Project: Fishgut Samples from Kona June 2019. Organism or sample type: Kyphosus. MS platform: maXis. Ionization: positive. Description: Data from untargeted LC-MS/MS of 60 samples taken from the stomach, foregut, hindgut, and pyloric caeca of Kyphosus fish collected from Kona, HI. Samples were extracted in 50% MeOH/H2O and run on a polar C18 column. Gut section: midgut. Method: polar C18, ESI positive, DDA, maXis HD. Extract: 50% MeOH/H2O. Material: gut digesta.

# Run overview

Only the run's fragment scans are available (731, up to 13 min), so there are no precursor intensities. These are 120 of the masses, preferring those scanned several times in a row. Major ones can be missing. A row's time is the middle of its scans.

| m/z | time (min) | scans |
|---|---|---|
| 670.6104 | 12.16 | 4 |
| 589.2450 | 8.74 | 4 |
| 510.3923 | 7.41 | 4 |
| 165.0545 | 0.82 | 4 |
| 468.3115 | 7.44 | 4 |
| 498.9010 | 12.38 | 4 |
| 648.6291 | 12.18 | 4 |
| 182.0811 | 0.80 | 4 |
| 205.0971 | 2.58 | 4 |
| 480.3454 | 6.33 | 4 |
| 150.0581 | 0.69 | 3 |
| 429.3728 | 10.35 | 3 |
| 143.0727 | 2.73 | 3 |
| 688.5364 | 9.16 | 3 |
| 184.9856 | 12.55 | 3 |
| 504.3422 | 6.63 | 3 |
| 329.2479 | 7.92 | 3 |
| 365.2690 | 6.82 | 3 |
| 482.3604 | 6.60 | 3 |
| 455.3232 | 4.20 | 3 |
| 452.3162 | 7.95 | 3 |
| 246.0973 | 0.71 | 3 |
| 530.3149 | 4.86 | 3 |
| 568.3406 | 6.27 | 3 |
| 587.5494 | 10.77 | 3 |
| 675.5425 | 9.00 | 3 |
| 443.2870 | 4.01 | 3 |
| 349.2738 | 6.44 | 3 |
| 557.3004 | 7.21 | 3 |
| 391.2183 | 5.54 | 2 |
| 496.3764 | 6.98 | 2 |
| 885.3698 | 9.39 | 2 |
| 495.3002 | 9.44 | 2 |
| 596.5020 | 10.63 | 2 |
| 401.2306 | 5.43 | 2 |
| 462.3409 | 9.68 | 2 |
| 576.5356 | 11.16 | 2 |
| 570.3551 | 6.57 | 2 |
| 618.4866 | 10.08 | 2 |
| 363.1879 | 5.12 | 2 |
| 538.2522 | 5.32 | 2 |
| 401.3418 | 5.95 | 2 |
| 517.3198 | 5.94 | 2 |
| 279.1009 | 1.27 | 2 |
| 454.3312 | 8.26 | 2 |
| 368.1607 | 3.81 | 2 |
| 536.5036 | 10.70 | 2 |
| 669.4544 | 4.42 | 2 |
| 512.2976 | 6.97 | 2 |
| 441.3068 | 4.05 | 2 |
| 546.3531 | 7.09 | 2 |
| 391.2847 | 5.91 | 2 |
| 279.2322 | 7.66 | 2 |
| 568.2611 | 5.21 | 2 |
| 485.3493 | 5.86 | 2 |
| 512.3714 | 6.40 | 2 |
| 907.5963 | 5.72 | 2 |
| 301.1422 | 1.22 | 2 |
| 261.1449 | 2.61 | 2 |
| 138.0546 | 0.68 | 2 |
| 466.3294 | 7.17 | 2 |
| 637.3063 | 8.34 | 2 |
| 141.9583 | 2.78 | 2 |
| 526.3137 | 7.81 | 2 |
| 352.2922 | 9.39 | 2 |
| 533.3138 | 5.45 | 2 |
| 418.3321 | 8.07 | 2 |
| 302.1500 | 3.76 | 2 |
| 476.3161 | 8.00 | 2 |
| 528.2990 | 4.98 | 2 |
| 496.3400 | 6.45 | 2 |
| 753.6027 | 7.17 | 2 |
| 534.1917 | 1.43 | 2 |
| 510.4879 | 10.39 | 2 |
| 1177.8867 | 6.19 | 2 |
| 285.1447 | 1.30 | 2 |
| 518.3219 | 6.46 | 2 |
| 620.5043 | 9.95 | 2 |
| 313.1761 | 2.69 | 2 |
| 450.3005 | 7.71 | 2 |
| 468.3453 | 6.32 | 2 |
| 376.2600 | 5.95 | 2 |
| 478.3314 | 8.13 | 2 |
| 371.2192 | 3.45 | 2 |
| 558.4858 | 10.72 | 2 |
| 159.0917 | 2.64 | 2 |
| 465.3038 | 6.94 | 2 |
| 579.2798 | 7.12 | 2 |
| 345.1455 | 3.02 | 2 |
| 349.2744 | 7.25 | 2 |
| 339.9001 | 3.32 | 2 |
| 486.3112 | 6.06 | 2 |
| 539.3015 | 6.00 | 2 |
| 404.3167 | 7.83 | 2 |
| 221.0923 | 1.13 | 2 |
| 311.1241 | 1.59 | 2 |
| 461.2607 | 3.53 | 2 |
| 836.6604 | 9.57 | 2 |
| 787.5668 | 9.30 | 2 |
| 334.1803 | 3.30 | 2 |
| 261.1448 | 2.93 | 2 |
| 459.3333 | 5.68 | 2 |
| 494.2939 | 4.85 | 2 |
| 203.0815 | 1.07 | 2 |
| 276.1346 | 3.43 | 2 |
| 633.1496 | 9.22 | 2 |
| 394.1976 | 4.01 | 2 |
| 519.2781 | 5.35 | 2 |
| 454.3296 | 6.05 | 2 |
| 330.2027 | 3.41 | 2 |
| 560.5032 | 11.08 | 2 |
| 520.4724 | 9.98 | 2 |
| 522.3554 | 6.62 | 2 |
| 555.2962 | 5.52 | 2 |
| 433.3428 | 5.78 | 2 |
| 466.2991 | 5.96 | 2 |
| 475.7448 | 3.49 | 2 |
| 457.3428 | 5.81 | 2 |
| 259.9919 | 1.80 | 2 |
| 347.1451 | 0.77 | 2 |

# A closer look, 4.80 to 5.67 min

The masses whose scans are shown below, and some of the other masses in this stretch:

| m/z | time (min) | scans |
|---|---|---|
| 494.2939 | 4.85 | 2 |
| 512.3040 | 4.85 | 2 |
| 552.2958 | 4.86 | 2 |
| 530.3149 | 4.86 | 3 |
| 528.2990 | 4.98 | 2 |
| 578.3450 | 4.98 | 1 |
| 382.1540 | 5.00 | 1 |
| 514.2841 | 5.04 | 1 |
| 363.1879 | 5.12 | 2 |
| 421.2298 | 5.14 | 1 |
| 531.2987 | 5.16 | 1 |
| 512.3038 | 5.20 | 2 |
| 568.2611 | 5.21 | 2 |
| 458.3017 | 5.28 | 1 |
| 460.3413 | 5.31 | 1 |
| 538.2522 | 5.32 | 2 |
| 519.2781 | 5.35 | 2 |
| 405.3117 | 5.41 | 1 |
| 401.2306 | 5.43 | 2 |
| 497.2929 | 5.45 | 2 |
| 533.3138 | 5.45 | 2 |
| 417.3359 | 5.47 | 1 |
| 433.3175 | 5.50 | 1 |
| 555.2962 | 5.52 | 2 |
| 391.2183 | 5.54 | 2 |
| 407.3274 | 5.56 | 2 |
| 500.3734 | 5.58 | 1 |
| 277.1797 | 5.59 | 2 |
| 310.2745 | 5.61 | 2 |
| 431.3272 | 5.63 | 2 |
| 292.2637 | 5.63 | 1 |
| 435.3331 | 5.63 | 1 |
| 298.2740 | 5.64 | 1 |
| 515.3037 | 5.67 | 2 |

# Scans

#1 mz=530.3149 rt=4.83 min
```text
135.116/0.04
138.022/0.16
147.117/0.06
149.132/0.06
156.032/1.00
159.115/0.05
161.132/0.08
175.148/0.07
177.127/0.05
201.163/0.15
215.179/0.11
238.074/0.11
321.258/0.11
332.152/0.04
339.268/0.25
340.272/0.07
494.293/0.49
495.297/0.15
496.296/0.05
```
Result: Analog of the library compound (CC(CCC(=O)NC(CCS(=O)(=O)O)C(=O)O)C1CCC2C3C(O)CC4CC(O)CCC4(C)C3CCC12C); mass difference -27.9949, -CO. Likely C27H47NO7S, observed as [M+H]+.
Peak assignments: 135.116 C10H15+ | 138.022 C3H8NO3S+ | 147.117 C11H15+ | 149.132 C11H17+ | 156.032 C3H10NO4S+ | 161.132 C12H17+ | 175.148 C13H19+ | 177.127 C12H17O+ | 201.163 C15H21+ | 215.179 C16H23+ | 238.074 C8H16NO5S+ | 321.258 C24H33+ | 332.152 C15H26NO5S+ | 339.268 C24H35O+ | 494.293 C27H44NO5S+

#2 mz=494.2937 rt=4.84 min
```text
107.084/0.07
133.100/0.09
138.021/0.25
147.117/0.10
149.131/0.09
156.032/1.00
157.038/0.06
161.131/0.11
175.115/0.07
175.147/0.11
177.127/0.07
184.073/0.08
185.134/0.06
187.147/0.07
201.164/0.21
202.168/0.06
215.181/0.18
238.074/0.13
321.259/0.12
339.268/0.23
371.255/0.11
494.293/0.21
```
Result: Appears at about the same time as scan 1, and together they fit one molecule, C27H47NO7S, as [M+H]+ there and [M+H-2H2O]+ here. So this ion is probably C27H44NO5S+.
Peak assignments: 133.100 C10H13+ | 138.021 C3H8NO3S+ | 147.117 C11H15+ | 149.131 C11H17+ | 156.032 C3H10NO4S+ | 175.115 C9H19OS+ | 175.147 C13H19+ | 177.127 C12H17O+ | 187.147 C14H19+ | 201.164 C15H21+ | 238.074 C8H16NO5S+ | 339.268 C24H35O+ | 494.293 C27H44NO5S+ (precursor)

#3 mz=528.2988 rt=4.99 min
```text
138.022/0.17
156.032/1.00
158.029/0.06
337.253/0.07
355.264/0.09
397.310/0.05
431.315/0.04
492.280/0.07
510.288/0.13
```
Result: Likely formula C27H45NO7S ([M+H]+, ion C27H46NO7S+). Class: Steroids and steroid derivatives.
Peak assignments: 138.022 C3H8NO3S+ | 156.032 C3H10NO4S+ | 158.029 C2H8NO7+ | 337.253 C24H33O+ | 355.264 C24H35O2+ | 431.315 C27H43O4+ | 510.288 C27H44NO6S+
Possible structures for C27H45NO7S [M+H]+ (probability): CC(CCC(=O)NC(CO)CS(=O)(=O)O)C1CCC2C3C(=O)CC4CC(O)CCC4(C)C3CCC12C (in silico) 0.20 | other 0.80

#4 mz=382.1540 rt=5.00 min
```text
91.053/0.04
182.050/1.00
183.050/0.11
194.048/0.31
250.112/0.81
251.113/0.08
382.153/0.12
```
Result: [M+H]+ of C16H23N5O4S, probably CSc1nc(NCC=C(C)C)c2ncn(C3OC(CO)C(O)C3O)c2n1. Class: Purine nucleosides.
Peak assignments: 91.053 C7H7+ | 182.050 C6H8N5S+ | 194.048 C6H12NO4S+ | 250.112 C11H16N5S+ (piece *n1cnc2c(NCC=C(C)C)nc(SC)nc21) | 382.153 C16H24N5O4S+ (precursor)
Possible structures for C16H23N5O4S [M+H]+ (probability): CSc1nc(NCC=C(C)C)c2ncn(C3OC(CO)C(O)C3O)c2n1 0.77 | other 0.23

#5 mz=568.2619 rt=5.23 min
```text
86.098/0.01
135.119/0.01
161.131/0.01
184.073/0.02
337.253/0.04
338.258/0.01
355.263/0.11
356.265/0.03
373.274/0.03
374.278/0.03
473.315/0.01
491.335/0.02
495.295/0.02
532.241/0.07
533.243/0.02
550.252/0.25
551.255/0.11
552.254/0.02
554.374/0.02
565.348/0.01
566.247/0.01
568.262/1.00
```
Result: Mass differences fit H2O to 550.252, 2 H2O to 532.241. Formula: undetermined. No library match.

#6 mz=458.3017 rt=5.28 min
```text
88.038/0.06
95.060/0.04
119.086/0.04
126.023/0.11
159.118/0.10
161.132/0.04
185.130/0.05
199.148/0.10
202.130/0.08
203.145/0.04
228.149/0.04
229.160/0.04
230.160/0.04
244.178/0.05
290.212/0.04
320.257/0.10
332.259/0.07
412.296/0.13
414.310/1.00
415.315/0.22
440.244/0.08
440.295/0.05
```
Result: Likely formula C26H39N3O4 ([M+H]+, ion C26H40N3O4+).
Peak assignments: 88.038 C3H6NO2+ | 95.060 C5H7N2+ | 119.086 C9H11+ | 159.118 C12H15+ | 161.132 C12H17+ | 199.148 C15H19+ | 228.149 C14H18N3+ | 290.212 C18H28NO2+ | 320.257 C20H34NO2+ | 332.259 C21H34NO2+ | 412.296 C25H38N3O2+ | 414.310 C25H40N3O2+

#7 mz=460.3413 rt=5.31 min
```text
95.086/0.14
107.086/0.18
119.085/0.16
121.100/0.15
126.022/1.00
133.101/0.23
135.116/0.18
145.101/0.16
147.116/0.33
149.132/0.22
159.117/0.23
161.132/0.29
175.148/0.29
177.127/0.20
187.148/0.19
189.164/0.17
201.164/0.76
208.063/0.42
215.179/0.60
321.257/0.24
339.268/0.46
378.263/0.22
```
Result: Low-mass fragments fit 161.132 C12H17+, 159.117 C12H15+, 149.132 C11H17+, 147.116 C11H15+, 145.101 C11H13+, 135.116 C10H15+, 133.101 C10H13+, 121.100 C9H13+, 119.085 C9H11+, 107.086 C8H11+, 95.086 C7H11+. Formula: undetermined. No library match.

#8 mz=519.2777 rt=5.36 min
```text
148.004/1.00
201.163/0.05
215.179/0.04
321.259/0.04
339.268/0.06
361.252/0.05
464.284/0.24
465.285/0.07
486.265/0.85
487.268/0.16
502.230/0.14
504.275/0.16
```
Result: Ion formula probably C27H44NaO6S+. Another ion of the same compound would help confirm this. Much of the strong signal is not assigned to this ion.

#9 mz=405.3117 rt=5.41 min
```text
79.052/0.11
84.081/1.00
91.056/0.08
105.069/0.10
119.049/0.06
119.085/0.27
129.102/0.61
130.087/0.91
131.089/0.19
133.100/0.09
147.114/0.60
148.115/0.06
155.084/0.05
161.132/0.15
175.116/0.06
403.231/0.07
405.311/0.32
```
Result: C24H40N2O3, [M+H]+: FA 18:4 amide of lysine or an isomer (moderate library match). (N-acyl amide).
Peak assignments: 84.081 C5H10N+ | 105.069 C8H9+ | 119.085 C9H11+ | 129.102 C6H13N2O+ | 130.087 C6H12NO2+ | 133.100 C10H13+ | 147.114 C6H15N2O2+ | 161.132 C12H17+ | 405.311 C24H41N2O3+ (precursor)

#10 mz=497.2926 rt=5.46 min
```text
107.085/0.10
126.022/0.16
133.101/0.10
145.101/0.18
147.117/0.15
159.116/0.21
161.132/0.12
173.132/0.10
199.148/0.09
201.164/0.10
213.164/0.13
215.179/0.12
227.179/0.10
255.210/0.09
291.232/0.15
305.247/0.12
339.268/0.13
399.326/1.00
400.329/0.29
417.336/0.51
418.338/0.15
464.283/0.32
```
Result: Putatively CARP toxin (C27H48O8S, [M+H-2H2O]+): CC(CCCC(CO)COS(=O)(=O)O)C1CCC2C3C(O)CC4CC(O)CCC4(C)C3CC(O)C12C. Compound class: Lipids and lipid-like molecules / Steroids and steroid derivatives.
Peak assignments: 107.085 C8H11+ | 133.101 C10H13+ | 145.101 C11H13+ | 147.117 C11H15+ | 159.116 C12H15+ | 161.132 C12H17+ | 173.132 C13H17+ | 199.148 C15H19+ | 201.164 C15H21+ | 213.164 C16H21+ | 215.179 C16H23+ | 227.179 C17H23+ | 255.210 C19H27+ | 291.232 C19H31O2+ | 305.247 C20H33O2+ | 399.326 C27H43O2+ | 417.336 C27H45O3+

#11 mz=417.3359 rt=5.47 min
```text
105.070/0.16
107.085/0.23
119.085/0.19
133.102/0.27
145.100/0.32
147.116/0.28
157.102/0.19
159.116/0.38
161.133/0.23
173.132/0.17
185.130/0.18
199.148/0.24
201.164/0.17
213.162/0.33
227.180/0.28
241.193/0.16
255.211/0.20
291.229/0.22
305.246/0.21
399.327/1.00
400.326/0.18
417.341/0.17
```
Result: The ion is C27H45O3+. Class: Steroids and steroid derivatives.
Peak assignments: 105.070 C8H9+ | 107.085 C8H11+ | 119.085 C9H11+ | 133.102 C10H13+ | 145.100 C11H13+ | 147.116 C11H15+ | 157.102 C12H13+ | 159.116 C12H15+ | 161.133 C12H17+ | 173.132 C13H17+ | 199.148 C15H19+ | 201.164 C15H21+ | 227.180 C17H23+ | 255.211 C19H27+ | 305.246 C20H33O2+ | 399.327 C27H43O2+

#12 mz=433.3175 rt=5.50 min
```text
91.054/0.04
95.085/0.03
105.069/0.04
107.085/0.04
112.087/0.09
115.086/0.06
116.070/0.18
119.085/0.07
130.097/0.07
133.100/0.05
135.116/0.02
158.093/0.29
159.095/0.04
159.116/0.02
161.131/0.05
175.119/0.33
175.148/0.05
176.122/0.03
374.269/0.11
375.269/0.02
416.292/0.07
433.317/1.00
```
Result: Likely formula C24H40N4O3 ([M+H]+, ion C24H41N4O3+). Class: Carboxylic acids and derivatives.
Peak assignments: 91.054 C7H7+ | 95.085 C7H11+ | 105.069 C8H9+ | 107.085 C8H11+ | 112.087 C5H10N3+ | 115.086 C5H11N2O+ | 116.070 C5H10NO2+ | 119.085 C9H11+ | 130.097 C5H12N3O+ | 135.116 C10H15+ | 158.093 C6H12N3O2+ | 175.119 C6H15N4O2+ | 175.148 C13H19+ | 374.269 C23H36NO3+ | 416.292 C24H38N3O3+ | 433.317 C24H41N4O3+ (precursor)

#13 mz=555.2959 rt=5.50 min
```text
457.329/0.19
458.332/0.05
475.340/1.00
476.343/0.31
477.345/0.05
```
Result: Likely formula C27H48O8S ([M+Na]+, ion C27H48NaO8S+). Class: Steroids and steroid derivatives.
Peak assignments: 457.329 C27H46NaO4+ | 475.340 C27H48NaO5+

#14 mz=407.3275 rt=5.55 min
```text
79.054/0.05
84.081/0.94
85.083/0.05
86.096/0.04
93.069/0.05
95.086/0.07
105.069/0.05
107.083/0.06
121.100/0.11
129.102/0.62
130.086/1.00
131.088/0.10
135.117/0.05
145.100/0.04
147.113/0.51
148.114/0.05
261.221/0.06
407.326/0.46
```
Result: Likely formula C24H42N2O3 ([M+H]+, ion C24H43N2O3+).
Peak assignments: 79.054 C6H7+ | 84.081 C5H10N+ | 86.096 C5H12N+ | 95.086 C7H11+ | 105.069 C8H9+ | 129.102 C6H13N2O+ | 130.086 C6H12NO2+ | 135.117 C10H15+ | 145.100 C11H13+ | 147.113 C6H15N2O2+ | 261.221 C18H29O+ | 407.326 C24H43N2O3+ (precursor)

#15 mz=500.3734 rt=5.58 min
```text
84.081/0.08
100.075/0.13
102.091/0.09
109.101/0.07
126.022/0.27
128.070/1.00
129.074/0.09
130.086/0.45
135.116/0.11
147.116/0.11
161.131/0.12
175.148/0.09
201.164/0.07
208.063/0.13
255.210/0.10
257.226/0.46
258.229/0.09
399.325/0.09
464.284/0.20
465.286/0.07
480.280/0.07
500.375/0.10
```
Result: Ion formula probably C31H50NO4+.
Peak assignments: 84.081 C5H10N+ | 100.075 C5H10NO+ | 102.091 C5H12NO+ | 109.101 C8H13+ | 128.070 C6H10NO2+ | 130.086 C6H12NO2+ | 135.116 C10H15+ | 147.116 C11H15+ | 161.131 C12H17+ | 175.148 C13H19+ | 201.164 C15H21+ | 255.210 C19H27+ | 257.226 C19H29+ | 399.325 C27H43O2+ | 500.375 C31H50NO4+ (precursor)

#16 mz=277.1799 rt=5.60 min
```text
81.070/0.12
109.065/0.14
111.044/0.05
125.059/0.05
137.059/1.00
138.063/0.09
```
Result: The ion is C17H25O3+.
Peak assignments: 81.070 C6H9+ | 109.065 C7H9O+ | 111.044 C6H7O2+ | 125.059 C7H9O2+ | 137.059 C8H9O2+

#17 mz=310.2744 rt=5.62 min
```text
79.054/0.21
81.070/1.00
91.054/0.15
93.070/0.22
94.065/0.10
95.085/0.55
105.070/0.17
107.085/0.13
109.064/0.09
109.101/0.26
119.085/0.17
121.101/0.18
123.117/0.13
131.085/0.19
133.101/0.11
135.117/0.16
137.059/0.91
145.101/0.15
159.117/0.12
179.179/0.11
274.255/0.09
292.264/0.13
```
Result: The ion is C19H36NO2+.
Peak assignments: 79.054 C6H7+ | 81.070 C6H9+ | 91.054 C7H7+ | 93.070 C7H9+ | 94.065 C6H8N+ | 95.085 C7H11+ | 105.070 C8H9+ | 107.085 C8H11+ | 109.064 C7H9O+ | 109.101 C8H13+ | 119.085 C9H11+ | 121.101 C9H13+ | 123.117 C9H15+ | 131.085 C10H11+ | 133.101 C10H13+ | 135.117 C10H15+ | 137.059 C8H9O2+ | 145.101 C11H13+ | 159.117 C12H15+ | 179.179 C13H23+ | 292.264 C19H34NO+

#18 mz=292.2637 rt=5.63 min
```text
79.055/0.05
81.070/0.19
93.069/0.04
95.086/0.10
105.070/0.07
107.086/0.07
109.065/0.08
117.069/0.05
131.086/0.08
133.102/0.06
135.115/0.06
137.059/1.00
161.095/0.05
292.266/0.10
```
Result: The ion is C19H34NO+. Another ion of the same compound would help confirm this. Much of the strong signal is not assigned to this ion.

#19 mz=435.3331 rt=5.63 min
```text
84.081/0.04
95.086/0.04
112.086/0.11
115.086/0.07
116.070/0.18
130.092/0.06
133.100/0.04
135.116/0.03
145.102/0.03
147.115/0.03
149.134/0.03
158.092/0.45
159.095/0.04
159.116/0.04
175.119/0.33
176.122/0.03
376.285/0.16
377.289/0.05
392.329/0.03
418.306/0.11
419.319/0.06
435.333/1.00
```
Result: Likely formula C24H42N4O3 ([M+H]+, ion C24H43N4O3+). Class: Carboxylic acids and derivatives.
Peak assignments: 84.081 C5H10N+ | 95.086 C7H11+ | 112.086 C5H10N3+ | 115.086 C5H11N2O+ | 116.070 C5H10NO2+ | 133.100 C10H13+ | 135.116 C10H15+ | 158.092 C6H12N3O2+ | 159.116 C12H15+ | 175.119 C6H15N4O2+ | 376.285 C23H38NO3+ | 418.306 C24H40N3O3+ | 435.333 C24H43N4O3+ (precursor)

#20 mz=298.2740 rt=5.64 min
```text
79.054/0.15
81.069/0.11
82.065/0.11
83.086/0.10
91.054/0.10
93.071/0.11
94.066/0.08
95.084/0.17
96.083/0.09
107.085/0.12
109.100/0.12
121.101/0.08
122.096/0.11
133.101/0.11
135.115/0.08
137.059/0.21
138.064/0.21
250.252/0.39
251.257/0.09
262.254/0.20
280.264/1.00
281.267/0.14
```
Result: Likely formula C18H35NO2 ([M+H]+, ion C18H36NO2+).
Peak assignments: 79.054 C6H7+ | 81.069 C6H9+ | 82.065 C5H8N+ | 83.086 C6H11+ | 91.054 C7H7+ | 93.071 C7H9+ | 107.085 C8H11+ | 121.101 C9H13+ | 122.096 C8H12N+ | 133.101 C10H13+ | 250.252 C17H32N+ | 280.264 C18H34NO+

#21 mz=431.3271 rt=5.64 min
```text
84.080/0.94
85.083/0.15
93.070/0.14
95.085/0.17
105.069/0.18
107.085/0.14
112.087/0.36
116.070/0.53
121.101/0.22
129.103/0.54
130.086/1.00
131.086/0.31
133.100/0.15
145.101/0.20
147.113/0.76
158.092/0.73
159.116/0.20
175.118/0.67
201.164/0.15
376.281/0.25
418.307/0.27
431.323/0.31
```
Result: Level 3: C26H42N2O3 | [M+H]+ | FA 20:5 amide of lysine or isomer. The chain is known only by its carbons and double bonds. Compound class: N-acyl amide.
Peak assignments: 84.080 C5H10N+ | 93.070 C7H9+ | 95.085 C7H11+ | 105.069 C8H9+ | 107.085 C8H11+ | 121.101 C9H13+ | 129.103 C6H13N2O+ | 130.086 C6H12NO2+ | 131.086 C10H11+ | 133.100 C10H13+ | 145.101 C11H13+ | 147.113 C6H15N2O2+ | 159.116 C12H15+ | 201.164 C15H21+ | 431.323 C26H43N2O3+ (precursor)

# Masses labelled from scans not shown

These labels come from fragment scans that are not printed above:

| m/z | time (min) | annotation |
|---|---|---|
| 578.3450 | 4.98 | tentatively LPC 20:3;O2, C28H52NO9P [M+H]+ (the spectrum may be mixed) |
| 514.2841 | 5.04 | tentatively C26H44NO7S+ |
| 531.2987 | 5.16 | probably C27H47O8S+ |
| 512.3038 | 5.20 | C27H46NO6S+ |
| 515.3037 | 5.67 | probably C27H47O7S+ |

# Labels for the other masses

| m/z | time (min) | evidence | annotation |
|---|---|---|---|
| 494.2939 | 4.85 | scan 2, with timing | probably [M+H-2H2O]+ of the molecule that gives 530.3149 (C27H47NO7S) |
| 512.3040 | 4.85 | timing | probably [M+H-H2O]+ of the molecule that gives 530.3149 (C27H47NO7S) |
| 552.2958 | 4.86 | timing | probably [M+Na]+ of the molecule that gives 530.3149 (C27H47NO7S) |
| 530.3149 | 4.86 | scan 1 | probably C27H47NO7S [M+H]+ |
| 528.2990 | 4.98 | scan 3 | probably C27H45NO7S [M+H]+ |
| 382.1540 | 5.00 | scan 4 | likely CSc1nc(NCC=C(C)C)c2ncn(C3OC(CO)C(O)C3O)c2n1, C16H23N5O4S [M+H]+ |
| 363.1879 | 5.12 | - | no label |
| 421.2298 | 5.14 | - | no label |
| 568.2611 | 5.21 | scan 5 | no label |
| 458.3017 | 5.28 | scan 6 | probably C26H39N3O4 [M+H]+ |
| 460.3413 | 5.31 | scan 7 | no label |
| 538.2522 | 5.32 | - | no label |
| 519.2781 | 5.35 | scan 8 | tentatively C27H44NaO6S+ (the spectrum may be mixed) |
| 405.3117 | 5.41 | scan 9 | tentatively FA 18:4 amide of lysine or an isomer, C24H40N2O3 [M+H]+ |
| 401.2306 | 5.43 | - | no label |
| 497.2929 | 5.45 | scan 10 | putatively CARP toxin, C27H48O8S [M+H-2H2O]+ |
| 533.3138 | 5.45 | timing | probably [M+H]+ of the molecule that gives 555.2962 (C27H48O8S) |
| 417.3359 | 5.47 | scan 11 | C27H45O3+ |
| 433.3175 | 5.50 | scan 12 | probably C24H40N4O3 [M+H]+ |
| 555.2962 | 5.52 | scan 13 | probably C27H48O8S [M+Na]+ |
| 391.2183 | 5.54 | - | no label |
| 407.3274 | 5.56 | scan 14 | probably C24H42N2O3 [M+H]+ |
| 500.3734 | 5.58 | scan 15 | tentatively C31H50NO4+ |
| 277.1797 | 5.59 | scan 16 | C17H25O3+ |
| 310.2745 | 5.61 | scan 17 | C19H36NO2+ |
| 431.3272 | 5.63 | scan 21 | tentatively FA 20:5 amide of lysine or an isomer, C26H42N2O3 [M+H]+ |
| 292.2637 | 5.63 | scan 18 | probably C19H34NO+ (the spectrum may be mixed) |
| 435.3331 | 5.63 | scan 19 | probably C24H42N4O3 [M+H]+ |
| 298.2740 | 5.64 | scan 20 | probably C18H35NO2 [M+H]+ |

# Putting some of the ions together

- At 4.86 min, 4 masses probably come from one molecule, C27H47NO7S: 530.3149 [M+H]+, 552.2958 [M+Na]+, 512.3040 [M+H-H2O]+ and 494.2939 [M+H-2H2O]+.
- At 5.52 min, 2 masses probably come from one molecule, C27H48O8S: 555.2962 [M+Na]+ and 533.3138 [M+H]+.